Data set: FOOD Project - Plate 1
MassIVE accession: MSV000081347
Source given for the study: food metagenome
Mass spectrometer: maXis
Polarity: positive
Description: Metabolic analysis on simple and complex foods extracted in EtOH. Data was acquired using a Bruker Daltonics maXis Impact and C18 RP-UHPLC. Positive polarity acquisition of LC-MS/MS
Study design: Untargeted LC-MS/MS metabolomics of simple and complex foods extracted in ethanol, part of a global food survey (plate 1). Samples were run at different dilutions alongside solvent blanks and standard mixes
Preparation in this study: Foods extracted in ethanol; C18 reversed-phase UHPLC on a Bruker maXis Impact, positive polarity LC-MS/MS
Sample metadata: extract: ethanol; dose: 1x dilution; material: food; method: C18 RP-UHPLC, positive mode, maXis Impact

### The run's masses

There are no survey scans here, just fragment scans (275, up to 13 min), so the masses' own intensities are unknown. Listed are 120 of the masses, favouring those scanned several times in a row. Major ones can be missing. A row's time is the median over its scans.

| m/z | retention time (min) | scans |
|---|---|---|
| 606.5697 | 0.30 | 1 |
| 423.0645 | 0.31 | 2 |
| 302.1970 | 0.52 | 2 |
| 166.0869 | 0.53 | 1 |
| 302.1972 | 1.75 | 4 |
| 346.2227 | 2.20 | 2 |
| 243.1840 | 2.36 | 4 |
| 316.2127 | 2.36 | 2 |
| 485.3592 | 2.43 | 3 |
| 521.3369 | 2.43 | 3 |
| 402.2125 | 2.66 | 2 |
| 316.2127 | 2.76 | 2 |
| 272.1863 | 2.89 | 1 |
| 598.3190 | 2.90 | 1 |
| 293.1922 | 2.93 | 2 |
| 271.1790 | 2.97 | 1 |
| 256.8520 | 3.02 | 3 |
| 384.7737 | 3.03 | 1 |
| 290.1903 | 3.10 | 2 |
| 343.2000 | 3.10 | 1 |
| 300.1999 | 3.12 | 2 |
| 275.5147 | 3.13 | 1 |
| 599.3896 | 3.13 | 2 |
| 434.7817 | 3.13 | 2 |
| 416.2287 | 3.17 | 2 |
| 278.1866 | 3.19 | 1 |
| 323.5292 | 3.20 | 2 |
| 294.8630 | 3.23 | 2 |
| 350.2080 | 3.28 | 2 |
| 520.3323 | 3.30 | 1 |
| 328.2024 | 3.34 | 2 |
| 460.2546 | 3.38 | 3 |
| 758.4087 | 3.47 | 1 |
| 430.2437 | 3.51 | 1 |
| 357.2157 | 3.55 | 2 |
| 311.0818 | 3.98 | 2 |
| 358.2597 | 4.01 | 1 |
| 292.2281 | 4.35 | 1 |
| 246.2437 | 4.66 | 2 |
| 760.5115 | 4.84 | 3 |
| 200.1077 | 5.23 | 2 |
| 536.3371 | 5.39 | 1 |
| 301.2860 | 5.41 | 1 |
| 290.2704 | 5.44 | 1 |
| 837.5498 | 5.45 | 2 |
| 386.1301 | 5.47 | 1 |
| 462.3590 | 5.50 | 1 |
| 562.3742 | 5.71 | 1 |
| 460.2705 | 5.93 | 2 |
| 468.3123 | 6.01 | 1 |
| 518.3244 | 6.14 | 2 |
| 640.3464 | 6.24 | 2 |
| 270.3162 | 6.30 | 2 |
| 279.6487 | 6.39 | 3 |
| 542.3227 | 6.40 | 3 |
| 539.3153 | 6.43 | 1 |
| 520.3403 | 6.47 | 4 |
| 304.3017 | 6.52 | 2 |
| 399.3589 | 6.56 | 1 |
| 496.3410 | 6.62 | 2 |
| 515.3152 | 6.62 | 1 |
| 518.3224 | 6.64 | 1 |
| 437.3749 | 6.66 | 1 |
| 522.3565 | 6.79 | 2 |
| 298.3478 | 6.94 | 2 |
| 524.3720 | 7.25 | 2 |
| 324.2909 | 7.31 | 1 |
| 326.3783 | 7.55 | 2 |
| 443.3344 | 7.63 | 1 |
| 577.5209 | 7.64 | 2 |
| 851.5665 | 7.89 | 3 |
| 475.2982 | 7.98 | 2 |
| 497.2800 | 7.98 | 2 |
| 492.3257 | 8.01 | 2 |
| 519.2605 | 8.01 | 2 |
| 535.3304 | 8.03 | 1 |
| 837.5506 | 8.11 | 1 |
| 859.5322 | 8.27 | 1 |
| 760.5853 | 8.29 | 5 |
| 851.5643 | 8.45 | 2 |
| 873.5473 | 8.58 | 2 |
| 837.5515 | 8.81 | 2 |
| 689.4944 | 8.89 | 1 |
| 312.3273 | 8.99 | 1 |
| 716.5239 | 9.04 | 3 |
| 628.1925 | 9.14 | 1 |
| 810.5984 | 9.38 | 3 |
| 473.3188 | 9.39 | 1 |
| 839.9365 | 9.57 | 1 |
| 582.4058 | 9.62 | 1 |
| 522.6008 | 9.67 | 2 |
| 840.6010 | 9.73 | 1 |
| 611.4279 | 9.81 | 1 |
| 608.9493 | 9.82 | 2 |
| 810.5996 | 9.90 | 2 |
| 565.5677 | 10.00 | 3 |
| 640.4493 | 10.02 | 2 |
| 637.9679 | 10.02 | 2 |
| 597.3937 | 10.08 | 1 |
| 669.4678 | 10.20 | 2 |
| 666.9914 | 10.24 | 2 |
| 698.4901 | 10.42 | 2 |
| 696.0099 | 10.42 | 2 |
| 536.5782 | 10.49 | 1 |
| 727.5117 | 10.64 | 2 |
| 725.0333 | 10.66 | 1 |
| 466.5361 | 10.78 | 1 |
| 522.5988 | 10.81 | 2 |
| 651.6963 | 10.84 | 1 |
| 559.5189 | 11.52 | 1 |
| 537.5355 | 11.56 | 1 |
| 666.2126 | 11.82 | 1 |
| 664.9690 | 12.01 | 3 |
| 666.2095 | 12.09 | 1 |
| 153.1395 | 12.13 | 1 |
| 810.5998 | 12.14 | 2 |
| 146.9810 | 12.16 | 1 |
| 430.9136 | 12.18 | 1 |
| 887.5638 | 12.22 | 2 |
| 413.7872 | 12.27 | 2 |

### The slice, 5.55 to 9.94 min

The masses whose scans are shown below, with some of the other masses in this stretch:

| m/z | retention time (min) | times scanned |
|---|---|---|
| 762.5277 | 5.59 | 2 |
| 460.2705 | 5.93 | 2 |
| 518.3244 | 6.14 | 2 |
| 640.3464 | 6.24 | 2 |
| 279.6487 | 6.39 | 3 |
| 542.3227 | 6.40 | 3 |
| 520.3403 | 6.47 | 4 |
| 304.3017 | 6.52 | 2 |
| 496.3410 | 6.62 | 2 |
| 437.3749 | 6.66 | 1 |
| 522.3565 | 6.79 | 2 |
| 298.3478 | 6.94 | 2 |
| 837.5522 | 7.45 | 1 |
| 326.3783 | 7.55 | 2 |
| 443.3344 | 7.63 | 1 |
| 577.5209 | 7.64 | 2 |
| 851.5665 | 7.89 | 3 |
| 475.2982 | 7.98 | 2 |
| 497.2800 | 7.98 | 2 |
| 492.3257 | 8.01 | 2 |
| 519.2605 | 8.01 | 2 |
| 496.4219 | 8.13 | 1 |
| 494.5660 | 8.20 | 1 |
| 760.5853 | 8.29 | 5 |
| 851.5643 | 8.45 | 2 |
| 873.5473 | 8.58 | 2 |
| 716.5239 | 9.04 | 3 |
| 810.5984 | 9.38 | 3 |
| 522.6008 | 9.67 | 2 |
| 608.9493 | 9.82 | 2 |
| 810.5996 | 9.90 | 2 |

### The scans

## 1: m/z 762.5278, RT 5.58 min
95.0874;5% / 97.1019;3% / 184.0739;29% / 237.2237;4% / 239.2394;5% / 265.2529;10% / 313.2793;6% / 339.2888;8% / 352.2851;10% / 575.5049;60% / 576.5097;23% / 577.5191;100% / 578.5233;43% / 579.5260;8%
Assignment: PS 34:1, C40H76NO10P, [M+H]+; phosphatidylserine by its class-specific fragments.
Peak formulas, by exact mass: 577.5191 = C37H69O4+; 575.5049 = C37H67O4+; 352.2851 = C21H38NO3+; 339.2888 = C21H39O3+; 265.2529 = C18H33O+; 239.2394 = C16H31O+; 95.0874 = C7H11+

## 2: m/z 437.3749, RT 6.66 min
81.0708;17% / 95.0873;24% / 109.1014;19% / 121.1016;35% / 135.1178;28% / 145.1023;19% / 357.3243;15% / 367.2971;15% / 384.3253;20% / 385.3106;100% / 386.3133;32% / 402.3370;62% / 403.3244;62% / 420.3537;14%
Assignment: Precursor loses H2O + NH3 to 402.3370. Small ions: 145.1023 C11H13+, 135.1178 C10H15+, 121.1016 C9H13+, 95.0873 C7H11+, 81.0708 C6H9+. Formula candidates: C26H49N2O3+ 0.29.

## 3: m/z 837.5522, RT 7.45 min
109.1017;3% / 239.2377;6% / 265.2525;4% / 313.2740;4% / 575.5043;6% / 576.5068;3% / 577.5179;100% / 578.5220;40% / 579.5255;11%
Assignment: Likely formula C43H81O13P ([M+H]+, ion C43H82O13P+). Confidence 0.99. Class: Glycerophospholipids.
Peak formulas, by exact mass: 575.5043 = C37H67O4+; 313.2740 = C19H37O3+; 239.2377 = C16H31O+

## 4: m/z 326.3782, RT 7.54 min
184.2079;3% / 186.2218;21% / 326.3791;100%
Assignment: Likely Didecyl-dimethylammonium, CCCCCCCCCC[N+](C)(C)CCCCCCCCCC or a close isomer (C22H48N, [M]+). Confidence 0.90. Class: Organonitrogen compounds. A better scan would help confirm this.
Peak formulas, by exact mass: 326.3791 = C22H48N+ precursor; 186.2218 = C12H28N+; 184.2079 = C12H26N+

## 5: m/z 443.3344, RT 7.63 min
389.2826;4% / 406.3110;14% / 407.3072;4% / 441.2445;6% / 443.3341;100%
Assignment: Best ion formula, uncertain: C23H48NaO6+. This ion alone may not settle the call.

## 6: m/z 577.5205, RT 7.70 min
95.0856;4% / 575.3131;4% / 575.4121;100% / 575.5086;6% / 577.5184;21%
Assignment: Best ion formula, uncertain: C37H69O4+. This spectrum alone may not be enough to confirm it. Much of the strong signal is not assigned to this ion.

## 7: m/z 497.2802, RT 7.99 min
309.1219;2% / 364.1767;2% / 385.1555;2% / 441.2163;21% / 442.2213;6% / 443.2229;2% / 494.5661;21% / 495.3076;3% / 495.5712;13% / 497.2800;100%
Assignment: Ion formula C28H43NaO4P+; adduct and structure open. This ion alone may not settle the call.

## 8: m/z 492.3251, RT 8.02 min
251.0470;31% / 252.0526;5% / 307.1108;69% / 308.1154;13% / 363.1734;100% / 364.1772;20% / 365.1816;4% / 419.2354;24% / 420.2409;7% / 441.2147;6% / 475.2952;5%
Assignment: Tentatively bis(2,4-ditert-butylphenyl) hydrogen phosphate, CC(C)(C)c1ccc(OP(=O)(O)Oc2ccc(C(C)(C)C)cc2C(C)(C)C)c(C(C)(C)C)c1 (C28H43O4P, [M+NH4]+). Confidence 0.64. Class: Organic phosphoric acids and derivatives.
Possible structures for C28H43O4P [M+NH4]+ (probability): bis(2,4-ditert-butylphenyl) hydrogen phosphate, CC(C)(C)c1ccc(OP(=O)(O)Oc2ccc(C(C)(C)C)cc2C(C)(C)C)c(C(C)(C)C)c1 0.64; bis(2,6-ditert-butylphenyl) hydrogen phosphate, CC(C)(C)c1cccc(C(C)(C)C)c1OP(=O)(O)Oc1c(C(C)(C)C)cccc1C(C)(C)C 0.04; bis(3,5-ditert-butylphenyl) hydrogen phosphate, CC(C)(C)c1cc(OP(=O)(O)Oc2cc(C(C)(C)C)cc(C(C)(C)C)c2)cc(C(C)(C)C)c1 0.03; something else 0.29
Peak formulas, by exact mass: 475.2952 = C28H44O4P+ (loss of NH3); 419.2354 = C24H36O4P+ (loss of C4H11N); 363.1734 = C20H28O4P+; 307.1108 = C16H20O4P+; 251.0470 = C12H12O4P+

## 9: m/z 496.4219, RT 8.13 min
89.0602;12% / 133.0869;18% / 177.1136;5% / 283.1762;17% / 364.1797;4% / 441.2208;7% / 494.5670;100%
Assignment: Best ion formula, uncertain: C26H58NO7+. A better scan would help confirm this. Much of the strong signal is not assigned to this ion.

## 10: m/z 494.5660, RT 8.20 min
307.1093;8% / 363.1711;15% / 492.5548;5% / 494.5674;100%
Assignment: Best ion formula, uncertain: C34H72N+. A better scan would help confirm this.

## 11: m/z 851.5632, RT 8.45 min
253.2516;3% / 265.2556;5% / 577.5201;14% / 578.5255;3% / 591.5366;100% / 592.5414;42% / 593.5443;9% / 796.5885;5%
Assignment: Likely formula C44H83O13P ([M+H]+, ion C44H84O13P+). Confidence 0.92. Class: Glycerophospholipids.
Peak formulas, by exact mass: 591.5366 = C38H71O4+; 577.5201 = C37H69O4+; 265.2556 = C18H33O+

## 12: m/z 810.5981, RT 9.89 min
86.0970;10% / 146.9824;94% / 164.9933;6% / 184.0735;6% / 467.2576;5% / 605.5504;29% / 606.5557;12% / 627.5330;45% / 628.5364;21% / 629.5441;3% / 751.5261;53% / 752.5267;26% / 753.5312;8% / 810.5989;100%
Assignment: Ion formula C44H86NNaO8P+; adduct and structure open. Confidence 0.94. Class: Glycerophospholipids.
Peak formulas, by exact mass: 810.5989 = C44H86NNaO8P+ precursor; 751.5261 = C41H77NaO8P+ (loss of C3H9N); 467.2576 = C23H41NaO6P+; 164.9933 = C2H7NaO5P+; 146.9824 = C2H5NaO4P+; 86.0970 = C5H12N+

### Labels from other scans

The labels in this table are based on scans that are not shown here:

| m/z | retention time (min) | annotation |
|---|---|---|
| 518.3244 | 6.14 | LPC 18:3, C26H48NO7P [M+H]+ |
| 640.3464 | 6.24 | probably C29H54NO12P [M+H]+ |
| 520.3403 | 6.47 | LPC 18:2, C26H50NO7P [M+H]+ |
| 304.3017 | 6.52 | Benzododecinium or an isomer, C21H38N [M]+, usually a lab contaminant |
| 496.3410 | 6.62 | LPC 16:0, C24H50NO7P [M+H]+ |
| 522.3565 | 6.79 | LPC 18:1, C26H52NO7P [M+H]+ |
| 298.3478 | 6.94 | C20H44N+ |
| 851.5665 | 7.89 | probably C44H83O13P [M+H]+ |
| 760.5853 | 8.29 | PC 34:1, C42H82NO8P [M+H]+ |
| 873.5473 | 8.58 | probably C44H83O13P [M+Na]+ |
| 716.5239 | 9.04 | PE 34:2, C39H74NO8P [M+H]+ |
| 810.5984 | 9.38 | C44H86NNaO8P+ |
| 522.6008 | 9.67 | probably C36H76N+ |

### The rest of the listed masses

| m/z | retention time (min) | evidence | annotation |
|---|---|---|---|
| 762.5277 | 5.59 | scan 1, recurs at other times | PS 34:1, C40H76NO10P [M+H]+ (perhaps background, or a peak's tail) |
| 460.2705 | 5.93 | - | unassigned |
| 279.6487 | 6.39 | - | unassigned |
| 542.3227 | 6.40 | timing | probably [M+Na]+ of the molecule that gives 520.3403 (LPC 18:2) |
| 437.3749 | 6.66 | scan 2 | unassigned |
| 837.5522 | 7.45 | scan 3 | probably C43H81O13P [M+H]+ |
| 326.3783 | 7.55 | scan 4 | likely Didecyl-dimethylammonium or an isomer, C22H48N [M]+, usually a lab contaminant |
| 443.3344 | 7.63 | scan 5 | tentatively C23H48NaO6+ |
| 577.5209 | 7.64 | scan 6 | tentatively C37H69O4+ (the spectrum may be mixed) |
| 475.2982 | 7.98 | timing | probably [M+H]+ of the molecule that gives 492.3257 (C28H43O4P), usually a lab contaminant |
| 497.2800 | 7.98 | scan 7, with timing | probably [M+Na]+ of the molecule that gives 492.3257 (C28H43O4P), usually a lab contaminant |
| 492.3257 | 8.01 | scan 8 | tentatively bis(2,4-ditert-butylphenyl) hydrogen phosphate, C28H43O4P [M+NH4]+, usually a lab contaminant |
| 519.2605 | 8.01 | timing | probably [M+2Na-H]+ of the molecule that gives 492.3257 (C28H43O4P), usually a lab contaminant |
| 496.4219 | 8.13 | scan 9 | tentatively C26H58NO7+ (the spectrum may be mixed) |
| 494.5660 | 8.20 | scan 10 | tentatively C34H72N+ |
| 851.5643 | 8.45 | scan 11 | probably C44H83O13P [M+H]+ |
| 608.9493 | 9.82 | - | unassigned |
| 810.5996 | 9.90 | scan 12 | C44H86NNaO8P+ |

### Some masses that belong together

- At 6.47 min, 2 masses probably come from one molecule, LPC 18:2 (C26H50NO7P): 520.3403 [M+H]+ and 542.3227 [M+Na]+.
- At 8.01 min, 4 masses probably come from one molecule, tentatively bis(2,4-ditert-butylphenyl) hydrogen phosphate (C28H43O4P), usually a lab contaminant: 492.3257 [M+NH4]+, 475.2982 [M+H]+, 497.2800 [M+Na]+ and 519.2605 [M+2Na-H]+.